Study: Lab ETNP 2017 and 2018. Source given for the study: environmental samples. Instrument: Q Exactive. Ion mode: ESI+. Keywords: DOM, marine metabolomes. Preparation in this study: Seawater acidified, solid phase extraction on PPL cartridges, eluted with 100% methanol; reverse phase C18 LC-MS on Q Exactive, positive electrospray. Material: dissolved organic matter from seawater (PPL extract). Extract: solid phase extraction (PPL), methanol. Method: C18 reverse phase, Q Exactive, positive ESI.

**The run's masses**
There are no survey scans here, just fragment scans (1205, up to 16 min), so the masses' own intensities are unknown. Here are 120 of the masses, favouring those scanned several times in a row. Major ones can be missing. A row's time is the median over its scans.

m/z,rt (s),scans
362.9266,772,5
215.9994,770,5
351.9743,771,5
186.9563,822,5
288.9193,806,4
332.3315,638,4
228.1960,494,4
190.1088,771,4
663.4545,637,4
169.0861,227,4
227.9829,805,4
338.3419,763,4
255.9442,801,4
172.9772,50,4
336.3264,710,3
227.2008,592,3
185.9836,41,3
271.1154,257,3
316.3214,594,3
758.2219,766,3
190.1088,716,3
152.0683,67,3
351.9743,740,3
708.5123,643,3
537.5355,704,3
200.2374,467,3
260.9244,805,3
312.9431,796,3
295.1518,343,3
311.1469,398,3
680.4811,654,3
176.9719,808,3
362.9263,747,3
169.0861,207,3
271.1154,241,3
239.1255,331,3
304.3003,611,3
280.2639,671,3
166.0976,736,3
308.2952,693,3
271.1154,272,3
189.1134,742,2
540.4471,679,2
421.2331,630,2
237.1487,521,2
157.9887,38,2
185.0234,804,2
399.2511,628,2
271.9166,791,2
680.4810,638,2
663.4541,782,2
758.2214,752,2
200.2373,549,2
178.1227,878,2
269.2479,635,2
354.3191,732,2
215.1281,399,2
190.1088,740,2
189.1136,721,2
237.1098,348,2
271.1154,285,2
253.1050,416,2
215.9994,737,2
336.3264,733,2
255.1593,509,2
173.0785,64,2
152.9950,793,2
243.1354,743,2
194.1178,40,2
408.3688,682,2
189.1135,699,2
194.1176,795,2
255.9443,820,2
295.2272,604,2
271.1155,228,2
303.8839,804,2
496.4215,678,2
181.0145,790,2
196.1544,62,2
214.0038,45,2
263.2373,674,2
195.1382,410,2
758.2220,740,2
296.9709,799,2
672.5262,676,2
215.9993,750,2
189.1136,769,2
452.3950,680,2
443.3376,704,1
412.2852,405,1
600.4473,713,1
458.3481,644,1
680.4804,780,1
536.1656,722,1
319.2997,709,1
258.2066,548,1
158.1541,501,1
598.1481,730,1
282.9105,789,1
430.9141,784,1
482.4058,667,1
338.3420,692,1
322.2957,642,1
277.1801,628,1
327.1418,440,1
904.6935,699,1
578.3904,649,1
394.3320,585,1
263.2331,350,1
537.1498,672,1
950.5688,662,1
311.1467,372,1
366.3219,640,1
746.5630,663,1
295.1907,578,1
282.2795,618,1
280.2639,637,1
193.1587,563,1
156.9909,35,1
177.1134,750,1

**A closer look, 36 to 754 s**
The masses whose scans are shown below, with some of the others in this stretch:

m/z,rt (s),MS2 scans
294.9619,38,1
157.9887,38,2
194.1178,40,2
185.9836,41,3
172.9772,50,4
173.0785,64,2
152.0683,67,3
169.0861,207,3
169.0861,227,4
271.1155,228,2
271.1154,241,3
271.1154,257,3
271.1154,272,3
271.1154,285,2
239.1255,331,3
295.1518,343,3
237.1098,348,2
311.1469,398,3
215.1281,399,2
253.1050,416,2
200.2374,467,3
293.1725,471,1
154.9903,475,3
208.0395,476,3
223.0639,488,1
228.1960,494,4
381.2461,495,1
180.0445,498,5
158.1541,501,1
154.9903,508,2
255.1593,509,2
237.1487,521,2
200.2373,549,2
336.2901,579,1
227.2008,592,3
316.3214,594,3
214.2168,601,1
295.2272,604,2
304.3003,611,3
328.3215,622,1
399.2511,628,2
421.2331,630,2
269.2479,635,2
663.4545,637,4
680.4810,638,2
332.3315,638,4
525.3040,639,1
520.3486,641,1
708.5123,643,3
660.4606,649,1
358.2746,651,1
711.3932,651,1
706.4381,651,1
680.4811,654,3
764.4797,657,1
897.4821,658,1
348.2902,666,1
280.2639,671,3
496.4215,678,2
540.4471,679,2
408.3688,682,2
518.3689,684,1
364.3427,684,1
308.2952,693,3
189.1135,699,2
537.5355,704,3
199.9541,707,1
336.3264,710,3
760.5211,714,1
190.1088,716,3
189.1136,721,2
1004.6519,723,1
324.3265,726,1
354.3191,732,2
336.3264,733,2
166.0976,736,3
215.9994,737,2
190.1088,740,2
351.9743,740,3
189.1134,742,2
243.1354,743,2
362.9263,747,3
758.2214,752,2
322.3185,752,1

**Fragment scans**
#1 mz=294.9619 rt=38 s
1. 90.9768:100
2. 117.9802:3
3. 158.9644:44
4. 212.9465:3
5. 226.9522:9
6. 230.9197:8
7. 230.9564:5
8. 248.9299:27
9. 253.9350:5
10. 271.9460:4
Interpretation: Likely inorganic or metal-containing ion.

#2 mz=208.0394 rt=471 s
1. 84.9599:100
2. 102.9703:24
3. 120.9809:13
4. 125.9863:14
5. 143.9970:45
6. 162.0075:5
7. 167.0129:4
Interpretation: Reads as calcium adduct ion (CaC7H10N3O2+).

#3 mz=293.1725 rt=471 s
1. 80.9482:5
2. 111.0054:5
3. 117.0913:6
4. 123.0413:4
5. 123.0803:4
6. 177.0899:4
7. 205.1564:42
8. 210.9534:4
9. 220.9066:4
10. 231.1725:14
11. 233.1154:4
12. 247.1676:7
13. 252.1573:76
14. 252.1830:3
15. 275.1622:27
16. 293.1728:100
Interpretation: C15H26NaO4+; most likely C15H26O4 as [M+Na]+. No structure assigned.
Fragment ions:
- 111.0054: C3H4NaO3+
- 117.0913: C6H13O2+
- 123.0413: C5H8NaO2+
- 123.0803: C8H11O+
- 205.1564: C12H22NaO+ loss of C3H4O3
- 231.1725: C14H24NaO+ loss of CH2O3
- 233.1154: C12H18NaO3+ loss of C3H8O
- 247.1676: C14H24NaO2+ loss of CH2O2
- 275.1622: C15H24NaO3+ loss of H2O
- 293.1728: C15H26NaO4+ (precursor)

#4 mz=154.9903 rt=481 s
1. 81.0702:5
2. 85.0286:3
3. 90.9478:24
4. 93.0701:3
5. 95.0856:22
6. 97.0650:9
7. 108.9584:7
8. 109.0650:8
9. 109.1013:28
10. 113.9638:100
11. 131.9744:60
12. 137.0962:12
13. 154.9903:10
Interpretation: Reads as iron adduct ion (FeC4H7N2O+).

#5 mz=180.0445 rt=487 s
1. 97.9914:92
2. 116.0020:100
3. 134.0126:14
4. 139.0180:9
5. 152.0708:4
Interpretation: Reads as calcium adduct ion (CaC6H10N3O+).

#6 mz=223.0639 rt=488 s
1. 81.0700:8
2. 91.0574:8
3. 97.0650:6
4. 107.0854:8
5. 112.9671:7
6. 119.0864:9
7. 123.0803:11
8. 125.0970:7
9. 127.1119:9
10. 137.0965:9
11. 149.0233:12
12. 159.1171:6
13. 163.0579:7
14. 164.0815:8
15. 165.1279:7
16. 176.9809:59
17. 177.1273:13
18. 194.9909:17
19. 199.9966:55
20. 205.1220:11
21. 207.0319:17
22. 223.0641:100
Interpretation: Tentative composition C9H19S3+. This scan alone may not settle the call.

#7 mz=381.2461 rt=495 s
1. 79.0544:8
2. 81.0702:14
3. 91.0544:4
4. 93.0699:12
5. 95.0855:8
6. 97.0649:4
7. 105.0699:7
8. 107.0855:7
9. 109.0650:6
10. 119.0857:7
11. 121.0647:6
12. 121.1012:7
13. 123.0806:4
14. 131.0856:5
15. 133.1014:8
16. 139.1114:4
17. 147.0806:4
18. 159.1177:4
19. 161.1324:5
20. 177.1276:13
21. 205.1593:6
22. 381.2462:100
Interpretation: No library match. Formula candidates: C22H37O3S+, score 0.57. Assuming C22H37O3S+: fragments: 205.1593 C14H21O+, 177.1276 C12H17O+, 161.1324 C12H17+, 159.1177 C12H15+, 147.0806 C10H11O+, 139.1114 C9H15O+, 133.1014 C10H13+, 131.0856 C10H11+, 123.0806 C8H11O+, 121.1012 C9H13+, 121.0647 C8H9O+, 119.0857 C9H11+, 109.0650 C7H9O+, 107.0855 C8H11+, 105.0699 C8H9+, 97.0649 C6H9O+, 95.0855 C7H11+, 93.0699 C7H9+, 91.0544 C7H7+, 81.0702 C6H9+, 79.0544 C6H7+.

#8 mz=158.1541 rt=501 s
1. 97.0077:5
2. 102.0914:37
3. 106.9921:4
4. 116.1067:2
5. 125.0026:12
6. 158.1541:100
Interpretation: C9H20NO+; most likely C9H19NO as [M+H]+. No structure assigned.
Fragment ions:
- 102.0914: C5H12NO+ loss of C4H8
- 116.1067: C6H14NO+ loss of C3H6
- 158.1541: C9H20NO+ (precursor)

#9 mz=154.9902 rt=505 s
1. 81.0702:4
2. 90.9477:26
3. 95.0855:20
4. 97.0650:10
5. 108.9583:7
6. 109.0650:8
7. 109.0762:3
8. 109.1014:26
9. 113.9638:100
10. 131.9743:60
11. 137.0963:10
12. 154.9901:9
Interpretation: Reads as iron adduct ion (FeC4H7N2O+).

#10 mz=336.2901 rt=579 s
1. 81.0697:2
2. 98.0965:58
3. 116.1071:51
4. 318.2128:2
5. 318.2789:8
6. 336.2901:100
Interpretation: C21H38NO2+; most likely C21H37NO2 as [M+H]+. No structure assigned.
Fragment ions:
- 98.0965: C6H12N+
- 116.1071: C6H14NO+
- 318.2789: C21H36NO+ loss of H2O
- 336.2901: C21H38NO2+ (precursor)

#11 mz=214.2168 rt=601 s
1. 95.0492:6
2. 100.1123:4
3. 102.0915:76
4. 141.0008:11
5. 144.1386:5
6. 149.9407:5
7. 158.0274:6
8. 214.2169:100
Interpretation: C13H28NO+; most likely C13H27NO as [M+H]+. No structure assigned. Likely class: Fatty Acyls.
Candidates for C13H27NO [M+H]+, with the chance of each:
- N-octylpentanamide, CCCCCCCCNC(=O)CCCC 6%
- 3-methyl-N-octylbutanamide, CCCCCCCCNC(=O)CC(C)C 5%
- not listed 89%
Fragment ions:
- 100.1123: C6H14N+
- 102.0915: C5H12NO+
- 144.1386: C8H18NO+ loss of C5H10
- 214.2169: C13H28NO+ (precursor)

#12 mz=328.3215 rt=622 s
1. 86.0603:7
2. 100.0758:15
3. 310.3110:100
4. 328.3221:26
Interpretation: C20H42NO2+; most likely C20H41NO2 as [M+H]+. No structure assigned.
Fragment ions:
- 86.0603: C4H8NO+
- 100.0758: C5H10NO+
- 310.3110: C20H40NO+ loss of H2O
- 328.3221: C20H42NO2+ (precursor)

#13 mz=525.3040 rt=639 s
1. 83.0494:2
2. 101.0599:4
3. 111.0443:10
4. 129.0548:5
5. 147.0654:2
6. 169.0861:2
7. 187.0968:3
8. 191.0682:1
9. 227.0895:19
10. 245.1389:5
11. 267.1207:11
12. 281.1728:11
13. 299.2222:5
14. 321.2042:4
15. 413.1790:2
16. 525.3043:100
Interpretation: C26H46NaO9+; most likely C26H46O9 as [M+Na]+. No structure assigned.
Fragment ions:
- 83.0494: C5H7O+
- 101.0599: C5H9O2+
- 111.0443: C6H7O2+
- 129.0548: C6H9O3+
- 147.0654: C6H11O4+
- 169.0861: C9H13O3+
- 187.0968: C9H15O4+
- 191.0682: C9H12NaO3+
- 227.0895: C9H16NaO5+
- 245.1389: C12H21O5+
- 267.1207: C12H20NaO5+
- 281.1728: C14H26NaO4+
- 299.2222: C17H31O4+
- 321.2042: C17H30NaO4+
- 413.1790: C18H30NaO9+
- 525.3043: C26H46NaO9+ (precursor)

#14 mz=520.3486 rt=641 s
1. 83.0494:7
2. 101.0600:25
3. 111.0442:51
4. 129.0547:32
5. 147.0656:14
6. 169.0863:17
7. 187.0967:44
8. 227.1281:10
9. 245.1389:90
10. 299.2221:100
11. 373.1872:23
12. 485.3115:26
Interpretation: Elutes with scan 13, and the two masses fit one molecule, C26H46O9, as [M+Na]+ there and [M+NH4]+ here. So this ion is probably C26H50NO9+.
Fragment ions:
- 83.0494: C5H7O+
- 101.0600: C5H9O2+
- 111.0442: C6H7O2+
- 129.0547: C6H9O3+
- 147.0656: C6H11O4+
- 169.0863: C9H13O3+
- 187.0967: C9H15O4+
- 227.1281: C12H19O4+
- 245.1389: C12H21O5+
- 299.2221: C17H31O4+
- 485.3115: C26H45O8+ loss of H2O + NH3

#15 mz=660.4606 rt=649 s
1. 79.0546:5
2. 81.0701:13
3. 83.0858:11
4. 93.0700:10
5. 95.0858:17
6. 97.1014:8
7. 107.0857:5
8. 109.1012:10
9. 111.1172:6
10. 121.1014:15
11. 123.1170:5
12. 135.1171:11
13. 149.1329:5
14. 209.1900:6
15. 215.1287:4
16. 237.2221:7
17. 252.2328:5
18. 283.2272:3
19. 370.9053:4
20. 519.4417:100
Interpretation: Fragments are those of a phosphatidylethanolamine. Mass fits PE 30:2, C35H66NO8P, as [M+H]+.
Fragment ions:
- 79.0546: C6H7+
- 81.0701: C6H9+
- 83.0858: C6H11+
- 93.0700: C7H9+
- 95.0858: C7H11+
- 97.1014: C7H13+
- 107.0857: C8H11+
- 109.1012: C8H13+
- 111.1172: C8H15+
- 121.1014: C9H13+
- 123.1170: C9H15+
- 135.1171: C10H15+
- 149.1329: C11H17+
- 209.1900: C14H25O+
- 237.2221: C16H29O+
- 252.2328: C16H30NO+
- 519.4417: C33H59O4+

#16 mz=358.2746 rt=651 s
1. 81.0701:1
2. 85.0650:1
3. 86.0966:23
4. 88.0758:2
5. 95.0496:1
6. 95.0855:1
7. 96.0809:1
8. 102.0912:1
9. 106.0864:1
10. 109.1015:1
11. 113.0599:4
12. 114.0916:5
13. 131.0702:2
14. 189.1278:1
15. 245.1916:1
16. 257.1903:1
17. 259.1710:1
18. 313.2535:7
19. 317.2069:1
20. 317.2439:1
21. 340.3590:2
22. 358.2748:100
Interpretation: Tentative composition C23H36NO2+.
Fragment ions:
- 85.0650: C5H9O+
- 86.0966: C5H12N+
- 88.0758: C4H10NO+
- 95.0855: C7H11+
- 96.0809: C6H10N+
- 106.0864: C4H12NO2+
- 113.0599: C6H9O2+
- 114.0916: C6H12NO+
- 189.1278: C13H17O+
- 257.1903: C18H25O+
- 313.2535: C22H33O+ loss of CH3NO
- 358.2748: C23H36NO2+ (precursor)

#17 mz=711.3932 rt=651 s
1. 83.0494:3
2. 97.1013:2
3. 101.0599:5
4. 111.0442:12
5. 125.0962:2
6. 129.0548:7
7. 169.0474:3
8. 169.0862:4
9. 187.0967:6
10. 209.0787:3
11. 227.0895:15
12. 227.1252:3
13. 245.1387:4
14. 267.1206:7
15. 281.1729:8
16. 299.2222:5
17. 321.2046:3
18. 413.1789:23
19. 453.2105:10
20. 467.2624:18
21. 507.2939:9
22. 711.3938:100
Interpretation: C35H60NaO13+; most likely C35H60O13 as [M+Na]+. No structure assigned.
Fragment ions:
- 83.0494: C5H7O+
- 97.1013: C7H13+
- 101.0599: C5H9O2+
- 111.0442: C6H7O2+
- 125.0962: C8H13O+
- 129.0548: C6H9O3+
- 169.0474: C6H10NaO4+
- 169.0862: C9H13O3+
- 187.0967: C9H15O4+
- 209.0787: C9H14NaO4+
- 227.0895: C9H16NaO5+
- 227.1252: C10H20NaO4+
- 245.1387: C12H21O5+
- 267.1206: C12H20NaO5+
- 281.1729: C14H26NaO4+
- 299.2222: C17H31O4+
- 321.2046: C17H30NaO4+
- 413.1789: C18H30NaO9+
- 453.2105: C21H34NaO9+
- 467.2624: C23H40NaO8+
- 507.2939: C26H44NaO8+
- 711.3938: C35H60NaO13+ (precursor)

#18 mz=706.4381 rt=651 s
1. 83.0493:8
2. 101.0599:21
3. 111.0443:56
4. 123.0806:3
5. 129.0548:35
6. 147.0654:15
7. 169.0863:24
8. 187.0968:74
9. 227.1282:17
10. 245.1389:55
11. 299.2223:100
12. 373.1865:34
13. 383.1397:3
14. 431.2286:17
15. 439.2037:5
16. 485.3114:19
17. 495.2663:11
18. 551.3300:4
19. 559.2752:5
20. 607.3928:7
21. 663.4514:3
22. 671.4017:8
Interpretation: Elutes with scan 17, and the two masses fit one molecule, C35H60O13, as [M+Na]+ there and [M+NH4]+ here. The ion is then C35H64NO13+.
Fragment ions:
- 83.0493: C5H7O+
- 101.0599: C5H9O2+
- 111.0443: C6H7O2+
- 129.0548: C6H9O3+
- 147.0654: C6H11O4+
- 169.0863: C9H13O3+
- 187.0968: C9H15O4+
- 227.1282: C12H19O4+
- 245.1389: C12H21O5+
- 299.2223: C17H31O4+
- 373.1865: C18H29O8+
- 431.2286: C21H35O9+
- 485.3114: C26H45O8+
- 671.4017: C35H59O12+ loss of H2O + NH3

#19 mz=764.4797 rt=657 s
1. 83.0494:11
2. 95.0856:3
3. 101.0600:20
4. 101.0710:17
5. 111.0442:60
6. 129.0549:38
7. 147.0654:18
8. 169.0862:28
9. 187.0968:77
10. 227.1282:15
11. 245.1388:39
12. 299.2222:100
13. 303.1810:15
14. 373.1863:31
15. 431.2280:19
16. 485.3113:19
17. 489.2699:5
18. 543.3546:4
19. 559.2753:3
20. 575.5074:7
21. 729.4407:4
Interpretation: C38H70NO14+; most likely C38H66O14 as [M+NH4]+. No structure assigned. Likely class: Carboxylic acids and derivatives.
Fragment ions:
- 83.0494: C5H7O+
- 101.0600: C5H9O2+
- 111.0442: C6H7O2+
- 129.0549: C6H9O3+
- 147.0654: C6H11O4+
- 169.0862: C9H13O3+
- 187.0968: C9H15O4+
- 227.1282: C12H19O4+
- 245.1388: C12H21O5+
- 299.2222: C17H31O4+
- 303.1810: C15H27O6+
- 373.1863: C18H29O8+
- 431.2280: C21H35O9+
- 485.3113: C26H45O8+
- 489.2699: C24H41O10+
- 729.4407: C38H65O13+ loss of H2O + NH3

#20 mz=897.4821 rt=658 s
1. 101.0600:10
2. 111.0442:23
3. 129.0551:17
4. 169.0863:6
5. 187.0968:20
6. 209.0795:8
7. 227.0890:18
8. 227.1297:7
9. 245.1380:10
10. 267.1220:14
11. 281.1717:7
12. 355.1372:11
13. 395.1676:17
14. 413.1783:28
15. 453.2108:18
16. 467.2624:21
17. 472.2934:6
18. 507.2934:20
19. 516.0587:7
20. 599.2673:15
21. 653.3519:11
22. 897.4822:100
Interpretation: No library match. No confident formula. Fragments with one fitting formula: 169.0863 C9H13O3+, 129.0551 C6H9O3+, 111.0442 C6H7O2+, 101.0600 C5H9O2+.

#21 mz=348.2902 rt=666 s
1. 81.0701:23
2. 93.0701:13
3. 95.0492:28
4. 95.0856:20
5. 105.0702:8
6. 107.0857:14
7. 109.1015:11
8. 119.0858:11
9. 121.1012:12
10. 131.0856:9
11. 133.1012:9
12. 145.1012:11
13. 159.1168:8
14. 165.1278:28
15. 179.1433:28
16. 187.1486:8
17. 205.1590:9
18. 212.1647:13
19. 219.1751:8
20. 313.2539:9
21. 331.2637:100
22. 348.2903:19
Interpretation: Ion formula C22H38NO2+; adduct and structure open.
Fragment ions:
- 81.0701: C6H9+
- 93.0701: C7H9+
- 95.0492: C6H7O+
- 95.0856: C7H11+
- 105.0702: C8H9+
- 107.0857: C8H11+
- 109.1015: C8H13+
- 119.0858: C9H11+
- 121.1012: C9H13+
- 131.0856: C10H11+
- 133.1012: C10H13+
- 145.1012: C11H13+
- 159.1168: C12H15+
- 165.1278: C11H17O+
- 179.1433: C12H19O+
- 187.1486: C14H19+
- 205.1590: C14H21O+
- 212.1647: C12H22NO2+
- 219.1751: C15H23O+
- 313.2539: C22H33O+ loss of H2O + NH3
- 331.2637: C22H35O2+ loss of NH3
- 348.2903: C22H38NO2+ (precursor)

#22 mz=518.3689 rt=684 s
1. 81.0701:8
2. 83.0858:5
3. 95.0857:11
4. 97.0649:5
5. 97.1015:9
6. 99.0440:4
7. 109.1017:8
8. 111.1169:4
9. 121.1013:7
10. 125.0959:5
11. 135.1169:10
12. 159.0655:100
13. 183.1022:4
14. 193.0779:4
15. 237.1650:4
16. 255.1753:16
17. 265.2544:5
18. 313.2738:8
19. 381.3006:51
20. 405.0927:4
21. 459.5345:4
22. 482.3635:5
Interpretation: C27H52NO8+; most likely C27H48O8 as [M+NH4]+. No structure assigned.
Candidates for C27H48O8 [M+NH4]+, with the chance of each:
- 2,3-diacetyloxypropyl 12-acetyloxyoctadecanoate, CCCCCCC(CCCCCCCCCCC(=O)OCC(COC(C)=O)OC(C)=O)OC(C)=O 45%
- 1,3-diacetyloxypropan-2-yl 12-acetyloxyoctadecanoate, CCCCCCC(CCCCCCCCCCC(=O)OC(COC(C)=O)COC(C)=O)OC(C)=O 7%
- CCCCCCCC(CCCCCCCCCC(=O)OCC(COC(C)=O)OC(C)=O)OC(C)=O 6%
- 2,3-diacetyloxypropyl 9-acetyloxyoctadecanoate, CCCCCCCCCC(CCCCCCCC(=O)OCC(COC(C)=O)OC(C)=O)OC(C)=O 4%
- 1,3-diacetyloxypropan-2-yl 10-acetyloxyoctadecanoate, CCCCCCCCC(CCCCCCCCC(=O)OC(COC(C)=O)COC(C)=O)OC(C)=O 3%
- not listed 35%
Fragment ions:
- 81.0701: C6H9+
- 83.0858: C6H11+
- 95.0857: C7H11+
- 97.0649: C6H9O+
- 97.1015: C7H13+
- 99.0440: C5H7O2+
- 109.1017: C8H13+
- 111.1169: C8H15+
- 121.1013: C9H13+
- 125.0959: C8H13O+
- 135.1169: C10H15+
- 159.0655: C7H11O4+
- 237.1650: C18H21+
- 255.1753: C18H23O+
- 313.2738: C19H37O3+
- 381.3006: C23H41O4+

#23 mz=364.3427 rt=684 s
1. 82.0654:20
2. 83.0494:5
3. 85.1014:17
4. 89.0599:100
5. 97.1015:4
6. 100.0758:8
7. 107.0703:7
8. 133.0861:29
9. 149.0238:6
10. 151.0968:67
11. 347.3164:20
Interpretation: Ion formula C20H46NO4+; adduct and structure open. Likely class: Organooxygen compounds.
Fragment ions:
- 83.0494: C5H7O+
- 85.1014: C6H13+
- 107.0703: C4H11O3+
- 151.0968: C6H15O4+
- 347.3164: C20H43O4+ loss of NH3

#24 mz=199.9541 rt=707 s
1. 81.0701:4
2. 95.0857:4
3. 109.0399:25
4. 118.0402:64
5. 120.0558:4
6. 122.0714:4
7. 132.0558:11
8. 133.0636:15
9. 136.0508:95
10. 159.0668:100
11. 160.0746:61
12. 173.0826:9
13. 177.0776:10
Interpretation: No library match. No confident formula.

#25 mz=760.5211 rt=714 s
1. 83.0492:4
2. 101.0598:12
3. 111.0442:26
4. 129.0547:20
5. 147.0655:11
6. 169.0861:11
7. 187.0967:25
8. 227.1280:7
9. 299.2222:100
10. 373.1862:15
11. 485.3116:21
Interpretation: C40H74NO12+; most likely C40H70O12 as [M+NH4]+. No structure assigned. Likely class: Carboxylic acids and derivatives.
Fragment ions:
- 101.0598: C5H9O2+
- 111.0442: C6H7O2+
- 129.0547: C6H9O3+
- 147.0655: C6H11O4+
- 169.0861: C9H13O3+
- 187.0967: C9H15O4+
- 227.1280: C12H19O4+
- 299.2222: C17H31O4+
- 373.1862: C18H29O8+
- 485.3116: C26H45O8+

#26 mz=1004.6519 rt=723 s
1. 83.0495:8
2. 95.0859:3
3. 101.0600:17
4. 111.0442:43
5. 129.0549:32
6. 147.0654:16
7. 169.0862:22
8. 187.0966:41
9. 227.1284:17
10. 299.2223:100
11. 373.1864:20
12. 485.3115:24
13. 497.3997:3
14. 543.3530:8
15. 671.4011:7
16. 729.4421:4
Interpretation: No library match. No confident formula. Fragments with one fitting formula: 147.0654 C6H11O4+, 129.0549 C6H9O3+, 111.0442 C6H7O2+, 101.0600 C5H9O2+, 83.0495 C5H7O+.

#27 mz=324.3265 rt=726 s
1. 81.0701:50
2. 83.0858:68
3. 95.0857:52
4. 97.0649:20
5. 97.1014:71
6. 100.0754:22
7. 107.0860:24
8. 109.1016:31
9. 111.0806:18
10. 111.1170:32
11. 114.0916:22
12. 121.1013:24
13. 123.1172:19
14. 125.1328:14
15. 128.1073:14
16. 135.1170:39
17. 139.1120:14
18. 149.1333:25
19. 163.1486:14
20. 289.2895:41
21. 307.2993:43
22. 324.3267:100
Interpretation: Probably FA 21:1 amide, C21H41NO, as [M+H]+.
Fragment ions:
- 81.0701: C6H9+
- 83.0858: C6H11+
- 95.0857: C7H11+
- 97.0649: C6H9O+
- 97.1014: C7H13+
- 100.0754: C5H10NO+
- 107.0860: C8H11+
- 109.1016: C8H13+
- 111.0806: C7H11O+
- 111.1170: C8H15+
- 114.0916: C6H12NO+
- 121.1013: C9H13+
- 123.1172: C9H15+
- 125.1328: C9H17+
- 128.1073: C7H14NO+
- 135.1170: C10H15+
- 139.1120: C9H15O+
- 149.1333: C11H17+
- 163.1486: C12H19+
- 289.2895: C21H37+ loss of H2O + NH3
- 307.2993: C21H39O+ loss of NH3
- 324.3267: C21H42NO+ (precursor)

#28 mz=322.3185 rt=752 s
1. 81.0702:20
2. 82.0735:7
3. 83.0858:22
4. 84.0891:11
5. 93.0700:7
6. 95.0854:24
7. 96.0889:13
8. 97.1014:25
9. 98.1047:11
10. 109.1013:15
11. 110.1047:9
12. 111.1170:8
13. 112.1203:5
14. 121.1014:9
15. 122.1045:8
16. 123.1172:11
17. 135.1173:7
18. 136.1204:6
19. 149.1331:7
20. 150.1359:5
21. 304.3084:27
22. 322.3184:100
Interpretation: Tentative composition C22H41O+. What was isolated is the M+1 isotope of that ion.

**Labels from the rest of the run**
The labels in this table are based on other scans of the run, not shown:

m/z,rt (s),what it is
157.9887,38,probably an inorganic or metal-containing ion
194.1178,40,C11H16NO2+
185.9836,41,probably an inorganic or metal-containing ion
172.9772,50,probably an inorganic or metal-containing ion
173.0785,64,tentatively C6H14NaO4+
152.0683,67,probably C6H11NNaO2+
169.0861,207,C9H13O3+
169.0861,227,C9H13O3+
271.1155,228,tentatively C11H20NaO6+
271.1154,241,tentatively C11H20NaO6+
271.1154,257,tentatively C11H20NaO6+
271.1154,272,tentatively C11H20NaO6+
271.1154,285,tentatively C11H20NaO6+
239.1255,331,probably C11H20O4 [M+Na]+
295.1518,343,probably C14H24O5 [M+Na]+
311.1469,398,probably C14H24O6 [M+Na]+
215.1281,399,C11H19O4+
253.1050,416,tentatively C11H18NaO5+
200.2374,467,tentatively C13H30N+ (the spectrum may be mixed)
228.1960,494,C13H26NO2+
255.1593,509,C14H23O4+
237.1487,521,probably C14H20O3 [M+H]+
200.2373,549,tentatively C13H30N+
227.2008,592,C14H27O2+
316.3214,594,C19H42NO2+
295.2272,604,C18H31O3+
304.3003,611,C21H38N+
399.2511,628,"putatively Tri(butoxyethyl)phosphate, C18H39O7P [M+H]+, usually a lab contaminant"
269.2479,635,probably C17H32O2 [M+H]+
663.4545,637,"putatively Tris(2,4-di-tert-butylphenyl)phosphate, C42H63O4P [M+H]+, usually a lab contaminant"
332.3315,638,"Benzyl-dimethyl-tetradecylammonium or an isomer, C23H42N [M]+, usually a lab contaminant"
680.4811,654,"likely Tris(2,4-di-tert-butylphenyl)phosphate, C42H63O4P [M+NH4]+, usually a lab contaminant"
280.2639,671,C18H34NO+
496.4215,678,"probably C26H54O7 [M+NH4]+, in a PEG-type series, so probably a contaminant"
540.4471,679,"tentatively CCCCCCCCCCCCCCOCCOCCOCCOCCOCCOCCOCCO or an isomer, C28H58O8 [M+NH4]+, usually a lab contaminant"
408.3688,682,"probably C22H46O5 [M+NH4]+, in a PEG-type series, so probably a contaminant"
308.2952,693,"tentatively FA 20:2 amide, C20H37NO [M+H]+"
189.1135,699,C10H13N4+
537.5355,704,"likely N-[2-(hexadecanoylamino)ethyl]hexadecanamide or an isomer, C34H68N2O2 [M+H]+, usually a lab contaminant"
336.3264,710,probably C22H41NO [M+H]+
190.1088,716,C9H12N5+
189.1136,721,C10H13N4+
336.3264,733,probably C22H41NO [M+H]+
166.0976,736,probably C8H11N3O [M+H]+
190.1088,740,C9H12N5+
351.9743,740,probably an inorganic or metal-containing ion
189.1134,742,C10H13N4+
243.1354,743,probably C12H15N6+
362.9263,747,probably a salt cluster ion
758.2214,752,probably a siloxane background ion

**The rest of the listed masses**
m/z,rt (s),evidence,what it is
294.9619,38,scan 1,probably an inorganic or metal-containing ion
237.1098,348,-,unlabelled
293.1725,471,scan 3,probably C15H26O4 [M+Na]+
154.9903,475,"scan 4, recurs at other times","probably an iron adduct ion (perhaps background, or a peak's tail)"
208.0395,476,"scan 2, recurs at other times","probably a calcium adduct ion (perhaps background, or a peak's tail)"
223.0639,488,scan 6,tentatively C9H19S3+
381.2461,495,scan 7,unlabelled
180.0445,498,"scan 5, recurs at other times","probably a calcium adduct ion (perhaps background, or a peak's tail)"
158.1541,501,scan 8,probably C9H19NO [M+H]+
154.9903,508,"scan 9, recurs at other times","probably an iron adduct ion (perhaps background, or a peak's tail)"
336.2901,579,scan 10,probably C21H37NO2 [M+H]+
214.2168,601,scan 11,probably C13H27NO [M+H]+
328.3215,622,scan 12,probably C20H41NO2 [M+H]+
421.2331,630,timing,"probably [M+Na]+ of the molecule that gives 399.2511 (putatively Tri(butoxyethyl)phosphate), usually a lab contaminant"
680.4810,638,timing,"probably [M+NH4]+ of the molecule that gives 663.4545 (putatively Tris(2,4-di-tert-butylphenyl)phosphate), usually a lab contaminant"
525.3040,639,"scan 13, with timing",probably [M+Na]+ of the molecule that gives 520.3486 (C26H46O9)
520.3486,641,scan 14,probably C26H46O9 [M+NH4]+
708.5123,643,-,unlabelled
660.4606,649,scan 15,"PE 30:2, C35H66NO8P [M+H]+"
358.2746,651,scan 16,tentatively C23H36NO2+
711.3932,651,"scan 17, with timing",probably [M+Na]+ of the molecule that gives 706.4381 (C35H60O13)
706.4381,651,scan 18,probably C35H60O13 [M+NH4]+
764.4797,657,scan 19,probably C38H66O14 [M+NH4]+
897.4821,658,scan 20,unlabelled
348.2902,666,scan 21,C22H38NO2+
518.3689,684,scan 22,probably C27H48O8 [M+NH4]+
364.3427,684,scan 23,"C20H46NO4+, in a PEG-type series, so probably a contaminant"
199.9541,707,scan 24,unlabelled
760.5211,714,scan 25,probably C40H70O12 [M+NH4]+
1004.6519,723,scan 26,unlabelled
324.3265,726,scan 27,"likely FA 21:1 amide, C21H41NO [M+H]+"
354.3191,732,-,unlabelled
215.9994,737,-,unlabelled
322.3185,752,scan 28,perhaps an isotope peak of C22H41O+

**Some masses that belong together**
- At 628 s, 2 masses probably come from one molecule, putatively Tri(butoxyethyl)phosphate (C18H39O7P), usually a lab contaminant: 399.2511 [M+H]+ and 421.2331 [M+Na]+.
- At 637 s, 2 masses probably come from one molecule, putatively Tris(2,4-di-tert-butylphenyl)phosphate (C42H63O4P), usually a lab contaminant: 663.4545 [M+H]+ and 680.4810 [M+NH4]+.
- At 641 s, 2 masses probably come from one molecule, C26H46O9: 520.3486 [M+NH4]+ and 525.3040 [M+Na]+.
- At 651 s, 2 masses probably come from one molecule, C35H60O13: 706.4381 [M+NH4]+ and 711.3932 [M+Na]+.